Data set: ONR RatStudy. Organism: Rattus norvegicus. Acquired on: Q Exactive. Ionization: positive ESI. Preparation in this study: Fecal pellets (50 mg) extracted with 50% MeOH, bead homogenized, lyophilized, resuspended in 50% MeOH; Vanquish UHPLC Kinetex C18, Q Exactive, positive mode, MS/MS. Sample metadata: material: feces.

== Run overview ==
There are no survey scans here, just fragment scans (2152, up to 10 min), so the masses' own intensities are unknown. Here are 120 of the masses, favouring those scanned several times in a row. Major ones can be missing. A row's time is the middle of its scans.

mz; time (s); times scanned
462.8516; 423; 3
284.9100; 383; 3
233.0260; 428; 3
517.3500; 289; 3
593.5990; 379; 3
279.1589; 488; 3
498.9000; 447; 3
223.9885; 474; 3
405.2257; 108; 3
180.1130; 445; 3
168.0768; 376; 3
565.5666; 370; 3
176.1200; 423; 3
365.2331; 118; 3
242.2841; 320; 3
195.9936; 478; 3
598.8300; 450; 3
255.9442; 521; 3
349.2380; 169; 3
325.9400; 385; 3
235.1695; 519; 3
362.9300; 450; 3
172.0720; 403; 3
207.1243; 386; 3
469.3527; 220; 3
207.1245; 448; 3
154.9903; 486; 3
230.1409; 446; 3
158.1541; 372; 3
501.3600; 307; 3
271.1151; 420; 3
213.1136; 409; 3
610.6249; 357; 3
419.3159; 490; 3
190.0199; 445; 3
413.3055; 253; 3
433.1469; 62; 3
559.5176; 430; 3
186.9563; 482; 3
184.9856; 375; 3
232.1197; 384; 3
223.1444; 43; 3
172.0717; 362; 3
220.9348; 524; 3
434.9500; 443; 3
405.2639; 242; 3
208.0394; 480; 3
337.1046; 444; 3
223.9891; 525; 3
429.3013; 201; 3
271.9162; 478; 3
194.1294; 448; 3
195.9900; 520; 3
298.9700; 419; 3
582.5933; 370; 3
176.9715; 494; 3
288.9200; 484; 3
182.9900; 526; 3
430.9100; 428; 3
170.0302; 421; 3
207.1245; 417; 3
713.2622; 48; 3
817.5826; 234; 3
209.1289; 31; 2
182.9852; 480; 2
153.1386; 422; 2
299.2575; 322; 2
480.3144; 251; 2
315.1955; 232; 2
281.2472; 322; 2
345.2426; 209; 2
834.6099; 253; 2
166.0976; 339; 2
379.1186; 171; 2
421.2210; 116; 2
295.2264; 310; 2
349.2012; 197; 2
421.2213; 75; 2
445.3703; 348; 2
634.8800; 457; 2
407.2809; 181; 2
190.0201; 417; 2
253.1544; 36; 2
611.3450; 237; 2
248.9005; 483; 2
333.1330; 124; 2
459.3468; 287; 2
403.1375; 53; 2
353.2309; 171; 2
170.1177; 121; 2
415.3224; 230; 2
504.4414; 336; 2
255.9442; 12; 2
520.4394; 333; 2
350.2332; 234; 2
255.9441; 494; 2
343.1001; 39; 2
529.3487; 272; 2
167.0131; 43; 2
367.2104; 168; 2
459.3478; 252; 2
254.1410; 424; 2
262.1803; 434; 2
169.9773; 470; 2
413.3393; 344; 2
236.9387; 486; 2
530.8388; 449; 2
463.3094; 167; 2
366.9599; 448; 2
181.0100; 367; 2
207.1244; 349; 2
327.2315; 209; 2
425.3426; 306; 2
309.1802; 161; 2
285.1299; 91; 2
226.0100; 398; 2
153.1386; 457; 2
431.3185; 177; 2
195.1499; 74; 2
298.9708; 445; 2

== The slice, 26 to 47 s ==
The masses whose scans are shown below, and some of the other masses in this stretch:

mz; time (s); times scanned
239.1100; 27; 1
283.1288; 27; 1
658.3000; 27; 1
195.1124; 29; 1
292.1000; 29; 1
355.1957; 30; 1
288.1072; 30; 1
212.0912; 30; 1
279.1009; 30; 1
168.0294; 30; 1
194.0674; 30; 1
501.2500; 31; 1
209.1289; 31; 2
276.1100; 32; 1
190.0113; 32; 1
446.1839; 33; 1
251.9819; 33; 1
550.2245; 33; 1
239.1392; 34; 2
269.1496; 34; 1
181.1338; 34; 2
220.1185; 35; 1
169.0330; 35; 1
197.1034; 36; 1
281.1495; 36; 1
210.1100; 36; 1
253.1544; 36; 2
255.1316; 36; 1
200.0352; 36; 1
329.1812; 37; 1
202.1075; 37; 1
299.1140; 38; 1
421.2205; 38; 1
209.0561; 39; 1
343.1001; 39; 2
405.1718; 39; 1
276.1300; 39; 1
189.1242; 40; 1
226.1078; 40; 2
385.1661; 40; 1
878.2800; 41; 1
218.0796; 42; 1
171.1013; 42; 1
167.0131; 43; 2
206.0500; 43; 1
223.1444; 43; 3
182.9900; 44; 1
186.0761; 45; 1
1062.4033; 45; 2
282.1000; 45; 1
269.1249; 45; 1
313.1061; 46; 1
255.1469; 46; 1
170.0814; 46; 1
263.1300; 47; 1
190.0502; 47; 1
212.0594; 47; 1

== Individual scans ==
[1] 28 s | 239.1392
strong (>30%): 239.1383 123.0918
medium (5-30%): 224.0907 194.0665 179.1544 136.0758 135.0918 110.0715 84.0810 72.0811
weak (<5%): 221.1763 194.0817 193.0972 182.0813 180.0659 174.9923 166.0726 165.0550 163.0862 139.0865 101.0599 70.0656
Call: Ion C12H19N2O3+, likely [M+H]+ of C12H18N2O3; structure open.
Possible structures for C12H18N2O3 [M+H]+ (probability):
- NCCCNC(Cc1ccc(O)cc1)C(=O)O, p=0.37
- other, p=0.63
Peak formulas, by exact mass:
- 70.0656 C4H8N+ (loss of C8H11NO3)
- 72.0811 C4H10N+ (loss of C8H9NO3)
- 84.0810 C5H10N+ (loss of C7H9NO3)
- 101.0599 C5H9O2+ (loss of C7H10N2O)
- 123.0918 C7H11N2+ (loss of C5H8O3)
- 135.0918 C8H11N2+ (loss of C4H8O3)
- 136.0758 C8H10NO+ (loss of C4H9NO2)
- 139.0865 C7H11N2O+ (loss of C5H8O2)
- 163.0862 C9H11N2O+ (loss of C3H8O2)
- 165.0550 C9H9O3+ (loss of C3H10N2)
- 166.0726 C8H10N2O2+•
- 180.0659 C9H10NO3+ (loss of C3H9N)
- 182.0813 C9H12NO3+ (loss of C3H7N)
- 193.0972 C10H13N2O2+ (loss of C2H6O)
- 194.0817 C10H12NO3+ (loss of C2H7N)
- 239.1383 C12H19N2O3+ precursor

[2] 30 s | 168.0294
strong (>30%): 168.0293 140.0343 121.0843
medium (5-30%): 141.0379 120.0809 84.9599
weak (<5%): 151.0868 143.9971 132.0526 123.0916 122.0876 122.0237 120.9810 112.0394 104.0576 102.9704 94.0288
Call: [M+H]+ of C7H5NO4, probably 2,6-Pyridinedicarboxylic acid, O=C(O)c1cccc(C(=O)O)n1. Class: Pyridines and derivatives.
Possible structures for C7H5NO4 [M+H]+ (probability):
- 2,6-Pyridinedicarboxylic acid, O=C(O)c1cccc(C(=O)O)n1, p=0.72
- other, p=0.28
Peak formulas, by exact mass:
- 94.0288 C5H4NO+ (loss of C2H2O3)
- 112.0394 C5H6NO2+ (loss of C2O2)
- 140.0343 C6H6NO3+ (loss of CO)
- 168.0293 C7H6NO4+ precursor

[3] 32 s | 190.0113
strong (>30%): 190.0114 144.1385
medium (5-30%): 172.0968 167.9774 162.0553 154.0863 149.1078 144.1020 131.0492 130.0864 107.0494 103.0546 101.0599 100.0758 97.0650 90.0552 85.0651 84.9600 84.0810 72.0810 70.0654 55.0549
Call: Comes out with scan 2, and the two masses fit one molecule, C7H5NO4, as [M+H]+ there and [M+Na]+ here. That would make the ion C7H5NNaO4+.

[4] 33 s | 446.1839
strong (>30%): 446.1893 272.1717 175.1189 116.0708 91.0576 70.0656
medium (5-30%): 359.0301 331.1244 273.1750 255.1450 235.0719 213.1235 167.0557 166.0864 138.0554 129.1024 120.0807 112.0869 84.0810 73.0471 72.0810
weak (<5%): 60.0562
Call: By mass alone: 120.0807 C8H10N+, 116.0708 C5H10NO2+, 84.0810 C5H10N+, 72.0810 C4H10N+, 70.0656 C4H8N+. No formula scored well. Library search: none.

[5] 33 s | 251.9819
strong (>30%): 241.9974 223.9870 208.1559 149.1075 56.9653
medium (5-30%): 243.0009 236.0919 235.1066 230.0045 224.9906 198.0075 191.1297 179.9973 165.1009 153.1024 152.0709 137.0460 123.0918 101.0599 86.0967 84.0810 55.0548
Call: Neutral losses: CO to 223.9870. No formula scored well. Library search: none.

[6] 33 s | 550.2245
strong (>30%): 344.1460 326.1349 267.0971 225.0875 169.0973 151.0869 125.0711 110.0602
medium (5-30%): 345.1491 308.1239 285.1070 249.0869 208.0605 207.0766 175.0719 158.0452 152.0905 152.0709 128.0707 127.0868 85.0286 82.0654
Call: By mass alone: 85.0286 C4H5O2+, 82.0654 C5H8N+. Candidate ion formulas, none certain: C22H36N3O13+ 0.25. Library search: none.

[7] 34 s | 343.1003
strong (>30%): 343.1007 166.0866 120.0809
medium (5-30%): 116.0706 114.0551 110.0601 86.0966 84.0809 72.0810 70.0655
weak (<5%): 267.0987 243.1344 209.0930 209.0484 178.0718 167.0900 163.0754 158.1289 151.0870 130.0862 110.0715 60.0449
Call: By mass alone: 120.0809 C8H10N+, 116.0706 C5H10NO2+, 114.0551 C5H8NO2+, 86.0966 C5H12N+, 84.0809 C5H10N+, 72.0810 C4H10N+, 70.0655 C4H8N+. No formula scored well. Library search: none.

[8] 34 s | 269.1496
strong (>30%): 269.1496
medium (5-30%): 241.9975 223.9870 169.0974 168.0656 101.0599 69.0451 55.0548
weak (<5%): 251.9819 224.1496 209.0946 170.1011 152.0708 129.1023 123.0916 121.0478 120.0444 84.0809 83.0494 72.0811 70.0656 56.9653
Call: Best ion formula, uncertain: C13H21N2O4+.
Peak formulas, by exact mass:
- 55.0548 C4H7+
- 69.0451 C3H5N2+
- 70.0656 C4H8N+ (loss of C9H13NO4)
- 72.0811 C4H10N+ (loss of C9H11NO4)
- 83.0494 C5H7O+ (loss of C8H14N2O3)
- 84.0809 C5H10N+ (loss of C8H11NO4)
- 101.0599 C5H9O2+ (loss of C8H12N2O2)
- 120.0444 C7H6NO+ (loss of C6H15NO3)
- 123.0916 C7H11N2+ (loss of C6H10O4)
- 129.1023 C6H13N2O+ (loss of C7H8O3)
- 152.0708 C8H10NO2+ (loss of C5H11NO2)
- 168.0656 C8H10NO3+ (loss of C5H11NO)
- 169.0974 C8H13N2O2+ (loss of C5H8O2)
- 269.1496 C13H21N2O4+ precursor

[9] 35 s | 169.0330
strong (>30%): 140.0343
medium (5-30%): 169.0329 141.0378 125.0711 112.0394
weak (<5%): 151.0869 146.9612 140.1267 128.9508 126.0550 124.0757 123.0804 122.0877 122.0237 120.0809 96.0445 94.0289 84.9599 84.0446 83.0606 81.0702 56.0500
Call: Best ion formula, uncertain: C7H6NO4+. The selected precursor is its M+1 isotope peak.

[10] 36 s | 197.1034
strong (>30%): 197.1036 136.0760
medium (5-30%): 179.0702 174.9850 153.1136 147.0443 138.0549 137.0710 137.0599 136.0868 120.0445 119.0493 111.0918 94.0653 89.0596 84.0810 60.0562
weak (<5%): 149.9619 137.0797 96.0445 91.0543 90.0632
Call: Ion C8H13N4O2+, likely [M+H]+ of C8H12N4O2; structure open.
Peak formulas, by exact mass:
- 84.0810 C5H10N+ (loss of C3H3N3O2)
- 94.0653 C6H8N+ (loss of C2H5N3O2)
- 96.0445 C5H6NO+ (loss of C3H7N3O)
- 111.0918 C6H11N2+ (loss of C2H2N2O2)
- 120.0445 C7H6NO+ (loss of CH7N3O)
- 136.0868 C7H10N3+ (loss of CH3NO2)
- 137.0710 C7H9N2O+ (loss of CH4N2O)
- 138.0549 C7H8NO2+ (loss of CH5N3)
- 153.1136 C7H13N4+ (loss of CO2)
- 179.0702 C8H9N3O2+•
- 197.1036 C8H13N4O2+ precursor

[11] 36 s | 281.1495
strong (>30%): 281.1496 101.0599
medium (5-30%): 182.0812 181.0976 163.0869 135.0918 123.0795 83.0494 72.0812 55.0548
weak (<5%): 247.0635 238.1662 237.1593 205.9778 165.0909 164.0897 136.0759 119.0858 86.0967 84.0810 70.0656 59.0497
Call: Ion C14H21N2O4+, likely [M+H]+ of C14H20N2O4; structure open. A better scan would help confirm this.
Possible structures for C14H20N2O4 [M+H]+ (probability):
- Val-Tyr, CC(C)C(N)C(=O)NC(Cc1ccc(O)cc1)C(=O)O, p=0.09
- CCCC(N)C(=O)NC(Cc1ccc(O)cc1)C(=O)O, p=0.04
- other, p=0.87
Peak formulas, by exact mass:
- 55.0548 C4H7+
- 59.0497 C3H7O+
- 70.0656 C4H8N+
- 72.0812 C4H10N+
- 83.0494 C5H7O+ (loss of C9H14N2O3)
- 84.0810 C5H10N+ (loss of C9H11NO4)
- 86.0967 C5H12N+ (loss of C9H9NO4)
- 101.0599 C5H9O2+ (loss of C9H12N2O2)
- 119.0858 C9H11+ (loss of C5H10N2O4)
- 123.0795 C8H11O+ (loss of C6H10N2O3)
- 135.0918 C8H11N2+ (loss of C6H10O4)
- 136.0759 C8H10NO+ (loss of C6H11NO3)
- 163.0869 C9H11N2O+ (loss of C5H10O3)
- 181.0976 C9H13N2O2+ (loss of C5H8O2)
- 182.0812 C9H12NO3+ (loss of C5H9NO)
- 237.1593 C13H21N2O2+ (loss of CO2)
- 281.1496 C14H21N2O4+ precursor

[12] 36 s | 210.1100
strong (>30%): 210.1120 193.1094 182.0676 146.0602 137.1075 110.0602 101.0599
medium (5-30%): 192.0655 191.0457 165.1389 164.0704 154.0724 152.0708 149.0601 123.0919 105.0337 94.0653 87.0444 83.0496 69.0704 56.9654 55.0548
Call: By mass alone: 137.1075 C8H13N2+, 87.0444 C4H7O2+, 69.0704 C5H9+, 55.0548 C4H7+. No formula scored well. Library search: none.

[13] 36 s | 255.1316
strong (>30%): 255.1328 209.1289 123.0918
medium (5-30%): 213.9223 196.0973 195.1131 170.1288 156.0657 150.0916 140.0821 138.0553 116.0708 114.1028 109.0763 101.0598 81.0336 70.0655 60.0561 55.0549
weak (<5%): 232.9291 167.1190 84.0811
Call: Ion C10H20N2NaO4+, likely [M+Na]+ of C10H20N2O4; structure open. Class: Carboxylic acids and derivatives. Another ion of the same compound would help confirm this.
Peak formulas, by exact mass:
- 55.0549 C4H7+
- 70.0655 C4H8N+ (loss of C6H12NNaO4)
- 81.0336 C5H5O+
- 84.0811 C5H10N+ (loss of C5H10NNaO4)
- 101.0598 C5H9O2+ (loss of C5H11N2NaO2)
- 109.0763 C6H9N2+
- 116.0708 C5H10NO2+ (loss of C5H10NNaO2)
- 123.0918 C7H11N2+
- 138.0553 C7H8NO2+
- 150.0916 C9H12NO+
- 156.0657 C7H10NO3+
- 167.1190 C9H15N2O+
- 195.1131 C10H15N2O2+
- 196.0973 C10H14NO3+
- 255.1328 C10H20N2NaO4+ precursor

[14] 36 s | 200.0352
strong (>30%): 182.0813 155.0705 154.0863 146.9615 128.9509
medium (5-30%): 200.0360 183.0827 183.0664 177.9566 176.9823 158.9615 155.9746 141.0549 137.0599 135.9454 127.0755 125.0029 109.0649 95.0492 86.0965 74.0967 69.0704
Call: Reads as iron adduct ion (FeC5H12N4O+). A better scan would help confirm this.

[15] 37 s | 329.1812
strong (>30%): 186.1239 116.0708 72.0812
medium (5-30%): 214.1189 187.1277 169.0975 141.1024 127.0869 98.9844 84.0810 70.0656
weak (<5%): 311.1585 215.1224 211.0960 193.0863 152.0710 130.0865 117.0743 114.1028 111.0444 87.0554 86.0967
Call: [M+H]+ of C14H24N4O5; a weak lead is Asn-Val-Pro, CC(C)C(NC(=O)C(N)CC(N)=O)C(=O)N1CCCC1C(=O)O or something close to it.
Peak formulas, by exact mass:
- 70.0656 C4H8N+
- 72.0812 C4H10N+
- 84.0810 C5H10N+
- 116.0708 C5H10NO2+
- 127.0869 C6H11N2O+
- 141.1024 C7H13N2O+ (loss of C7H12N2O4)
- 169.0975 C8H13N2O2+ (loss of C6H12N2O3)
- 186.1239 C8H16N3O2+ (loss of C6H9NO3)
- 214.1189 C9H16N3O3+ (loss of C5H9NO2)

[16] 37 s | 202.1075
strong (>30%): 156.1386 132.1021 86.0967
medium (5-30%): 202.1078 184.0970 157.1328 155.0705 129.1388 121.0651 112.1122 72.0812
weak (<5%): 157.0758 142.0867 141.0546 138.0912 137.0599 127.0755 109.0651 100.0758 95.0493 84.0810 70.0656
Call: Ion C9H16NO4+, likely [M+H]+ of C9H15NO4; structure open.
Peak formulas, by exact mass:
- 70.0656 C4H8N+ (loss of C5H8O4)
- 72.0812 C4H10N+ (loss of C5H6O4)
- 84.0810 C5H10N+ (loss of C4H6O4)
- 86.0967 C5H12N+ (loss of C4H4O4)
- 95.0493 C6H7O+ (loss of C3H9NO3)
- 100.0758 C5H10NO+ (loss of C4H6O3)
- 112.1122 C7H14N+ (loss of C2H2O4)
- 121.0651 C8H9O+
- 132.1021 C6H14NO2+ (loss of C3H2O2)
- 137.0599 C8H9O2+
- 155.0705 C8H11O3+ (loss of CH5NO)
- 184.0970 C9H14NO3+ (loss of H2O)
- 202.1078 C9H16NO4+ precursor

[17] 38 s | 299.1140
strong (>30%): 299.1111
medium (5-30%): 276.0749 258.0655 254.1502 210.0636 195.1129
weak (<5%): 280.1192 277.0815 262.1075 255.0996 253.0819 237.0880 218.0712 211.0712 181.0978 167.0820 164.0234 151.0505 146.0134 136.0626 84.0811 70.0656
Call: By mass alone: 84.0811 C5H10N+, 70.0656 C4H8N+. No formula scored well. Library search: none.

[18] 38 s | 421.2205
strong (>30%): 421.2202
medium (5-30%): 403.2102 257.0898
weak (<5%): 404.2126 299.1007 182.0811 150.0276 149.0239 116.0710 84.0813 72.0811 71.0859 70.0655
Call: Neutral losses: H2O to 403.2102. By mass alone: 116.0710 C5H10NO2+, 84.0813 C5H10N+, 72.0811 C4H10N+, 71.0859 C5H11+, 70.0655 C4H8N+. No formula scored well. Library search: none.

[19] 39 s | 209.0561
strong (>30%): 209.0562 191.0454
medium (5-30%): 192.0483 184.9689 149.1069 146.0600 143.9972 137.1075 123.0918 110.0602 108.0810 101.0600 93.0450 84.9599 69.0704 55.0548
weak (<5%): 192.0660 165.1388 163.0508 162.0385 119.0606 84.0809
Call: Best ion formula, uncertain: C9H9N2O4+.
Peak formulas, by exact mass:
- 93.0450 C5H5N2+ (loss of C4H4O4)
- 110.0602 C6H8NO+ (loss of C3HNO3)
- 119.0606 C7H7N2+ (loss of C2H2O4)
- 163.0508 C8H7N2O2+ (loss of CH2O2)
- 191.0454 C9H7N2O3+ (loss of H2O)
- 209.0562 C9H9N2O4+ precursor

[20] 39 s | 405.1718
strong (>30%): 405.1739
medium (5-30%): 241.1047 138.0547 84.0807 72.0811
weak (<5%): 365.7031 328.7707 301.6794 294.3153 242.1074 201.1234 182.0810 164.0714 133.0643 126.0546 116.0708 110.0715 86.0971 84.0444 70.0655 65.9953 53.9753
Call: By mass alone: 116.0708 C5H10NO2+, 86.0971 C5H12N+, 84.0807 C5H10N+, 84.0444 C4H6NO+, 72.0811 C4H10N+, 70.0655 C4H8N+. No formula scored well. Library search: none.

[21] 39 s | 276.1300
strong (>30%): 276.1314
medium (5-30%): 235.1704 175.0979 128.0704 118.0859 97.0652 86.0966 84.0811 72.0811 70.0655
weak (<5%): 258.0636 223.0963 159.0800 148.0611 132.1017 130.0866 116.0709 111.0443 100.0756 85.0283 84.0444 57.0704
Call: By mass alone: 118.0859 C5H12NO2+, 86.0966 C5H12N+, 85.0283 C4H5O2+, 84.0444 C4H6NO+, 72.0811 C4H10N+, 70.0655 C4H8N+, 57.0704 C4H9+. No formula scored well. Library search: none.

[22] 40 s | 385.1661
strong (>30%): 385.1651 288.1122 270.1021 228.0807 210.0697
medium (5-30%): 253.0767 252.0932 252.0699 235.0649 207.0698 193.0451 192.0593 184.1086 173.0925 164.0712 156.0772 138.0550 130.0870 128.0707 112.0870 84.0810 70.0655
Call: By mass alone: 130.0870 C6H12NO2+, 84.0810 C5H10N+, 70.0655 C4H8N+. No formula scored well. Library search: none.

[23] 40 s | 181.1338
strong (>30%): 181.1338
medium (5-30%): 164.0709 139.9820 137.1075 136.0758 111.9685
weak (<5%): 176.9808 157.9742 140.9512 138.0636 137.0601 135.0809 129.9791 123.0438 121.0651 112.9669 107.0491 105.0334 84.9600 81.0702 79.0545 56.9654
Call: Best ion formula, uncertain: C10H17N2O+.

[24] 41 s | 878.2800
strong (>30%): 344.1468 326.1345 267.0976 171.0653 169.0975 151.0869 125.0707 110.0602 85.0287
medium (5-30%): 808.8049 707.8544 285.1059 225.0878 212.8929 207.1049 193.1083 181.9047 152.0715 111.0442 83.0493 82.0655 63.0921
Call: By mass alone: 152.0715 C8H10NO2+, 85.0287 C4H5O2+, 82.0655 C5H8N+. No formula scored well. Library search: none.

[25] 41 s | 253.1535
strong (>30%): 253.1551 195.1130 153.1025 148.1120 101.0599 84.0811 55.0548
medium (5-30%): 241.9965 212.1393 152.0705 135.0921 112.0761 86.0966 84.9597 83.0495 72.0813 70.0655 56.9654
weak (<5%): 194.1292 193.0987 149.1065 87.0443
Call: Ion C13H21N2O3+, likely [M+H]+ of C13H20N2O3; structure open.
Peak formulas, by exact mass:
- 55.0548 C4H7+ (loss of C9H14N2O3)
- 70.0655 C4H8N+ (loss of C9H13NO3)
- 72.0813 C4H10N+ (loss of C9H11NO3)
- 83.0495 C5H7O+ (loss of C8H14N2O2)
- 84.0811 C5H10N+ (loss of C8H11NO3)
- 86.0966 C5H12N+ (loss of C8H9NO3)
- 87.0443 C4H7O2+ (loss of C9H14N2O)
- 101.0599 C5H9O2+ (loss of C8H12N2O)
- 112.0761 C6H10NO+ (loss of C7H11NO2)
- 135.0921 C8H11N2+ (loss of C5H10O3)
- 148.1120 C10H14N+ (loss of C3H7NO3)
- 149.1065 C9H13N2+ (loss of C4H8O3)
- 152.0705 C8H10NO2+ (loss of C5H11NO)
- 153.1025 C8H13N2O+ (loss of C5H8O2)
- 193.0987 C10H13N2O2+ (loss of C3H8O)
- 195.1130 C10H15N2O2+ (loss of C3H6O)
- 253.1551 C13H21N2O3+ precursor

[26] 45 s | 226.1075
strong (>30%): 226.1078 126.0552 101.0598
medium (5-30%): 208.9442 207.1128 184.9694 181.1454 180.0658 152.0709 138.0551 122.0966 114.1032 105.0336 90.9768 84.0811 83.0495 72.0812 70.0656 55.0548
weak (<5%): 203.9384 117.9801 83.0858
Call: Ion C11H16NO4+, likely [M+H]+ of C11H15NO4; structure open.
Possible structures for C11H15NO4 [M+H]+ (probability):
- Cc1c(O)c(=O)ccn1C1CCC(CO)O1, p=0.04
- 5-(3-hydroxy-2-methyl-4-oxo-1-pyridinyl)pentanoic acid, Cc1c(O)c(=O)ccn1CCCCC(=O)O, p=0.04
- 3-(3,4-dimethyl-2,5-dioxopyrrol-1-yl)-2-methylbutanoic acid, CC1=C(C)C(=O)N(C(C)C(C)C(=O)O)C1=O, p=0.04
- other, p=0.88
Peak formulas, by exact mass:
- 55.0548 C4H7+ (loss of C7H9NO4)
- 70.0656 C4H8N+ (loss of C7H8O4)
- 72.0812 C4H10N+ (loss of C7H6O4)
- 83.0495 C5H7O+ (loss of C6H9NO3)
- 83.0858 C6H11+ (loss of C5H5NO4)
- 84.0811 C5H10N+ (loss of C6H6O4)
- 101.0598 C5H9O2+ (loss of C6H7NO2)
- 105.0336 C7H5O+ (loss of C4H11NO3)
- 122.0966 C8H12N+ (loss of C3H4O4)
- 126.0552 C6H8NO2+ (loss of C5H8O2)
- 138.0551 C7H8NO2+ (loss of C4H8O2)
- 152.0709 C8H10NO2+ (loss of C3H6O2)
- 180.0658 C9H10NO3+ (loss of C2H6O)
- 226.1078 C11H16NO4+ precursor

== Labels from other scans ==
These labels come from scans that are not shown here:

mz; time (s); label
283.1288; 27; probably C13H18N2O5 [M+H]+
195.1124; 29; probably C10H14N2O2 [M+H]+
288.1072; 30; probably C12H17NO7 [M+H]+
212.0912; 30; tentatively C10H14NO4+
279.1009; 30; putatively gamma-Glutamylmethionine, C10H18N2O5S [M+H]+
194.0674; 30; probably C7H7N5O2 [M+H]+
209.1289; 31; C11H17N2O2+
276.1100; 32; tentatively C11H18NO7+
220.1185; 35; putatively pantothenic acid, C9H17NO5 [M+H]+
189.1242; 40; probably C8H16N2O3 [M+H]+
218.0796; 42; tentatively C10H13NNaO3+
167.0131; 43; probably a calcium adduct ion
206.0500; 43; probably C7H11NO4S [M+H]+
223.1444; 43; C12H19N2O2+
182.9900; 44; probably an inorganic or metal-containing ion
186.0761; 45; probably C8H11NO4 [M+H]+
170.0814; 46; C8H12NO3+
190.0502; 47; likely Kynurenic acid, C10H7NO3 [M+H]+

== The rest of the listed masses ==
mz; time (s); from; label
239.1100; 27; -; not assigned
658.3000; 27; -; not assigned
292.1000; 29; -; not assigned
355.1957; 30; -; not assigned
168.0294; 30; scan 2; likely 2,6-Pyridinedicarboxylic acid, C7H5NO4 [M+H]+
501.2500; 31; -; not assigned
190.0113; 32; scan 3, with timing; probably [M+Na]+ of the molecule that gives 168.0294 (likely 2,6-Pyridinedicarboxylic acid)
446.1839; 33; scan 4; not assigned
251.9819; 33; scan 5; not assigned
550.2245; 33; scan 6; not assigned
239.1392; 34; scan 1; probably C12H18N2O3 [M+H]+
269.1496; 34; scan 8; tentatively C13H21N2O4+
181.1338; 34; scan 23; tentatively C10H17N2O+
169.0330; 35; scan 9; perhaps an isotope peak of C7H6NO4+
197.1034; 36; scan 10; probably C8H12N4O2 [M+H]+
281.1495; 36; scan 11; probably C14H20N2O4 [M+H]+
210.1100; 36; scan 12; not assigned
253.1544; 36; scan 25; probably C13H20N2O3 [M+H]+
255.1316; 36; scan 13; probably C10H20N2O4 [M+Na]+
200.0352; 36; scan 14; probably an iron adduct ion
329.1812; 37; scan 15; tentatively Asn-Val-Pro or an isomer, C14H24N4O5 [M+H]+
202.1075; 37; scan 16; probably C9H15NO4 [M+H]+
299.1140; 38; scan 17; not assigned
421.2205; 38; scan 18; not assigned
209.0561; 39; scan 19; tentatively C9H9N2O4+
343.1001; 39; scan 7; not assigned
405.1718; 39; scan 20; not assigned
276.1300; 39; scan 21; not assigned
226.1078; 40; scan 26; probably C11H15NO4 [M+H]+
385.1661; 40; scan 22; not assigned
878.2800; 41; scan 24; not assigned
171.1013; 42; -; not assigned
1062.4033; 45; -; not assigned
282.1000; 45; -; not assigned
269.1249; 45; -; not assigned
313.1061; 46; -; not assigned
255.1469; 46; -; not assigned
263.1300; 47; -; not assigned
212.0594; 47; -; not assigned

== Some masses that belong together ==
- At 30 s, 2 masses probably come from one molecule, likely 2,6-Pyridinedicarboxylic acid (C7H5NO4): 168.0294 [M+H]+ and 190.0113 [M+Na]+.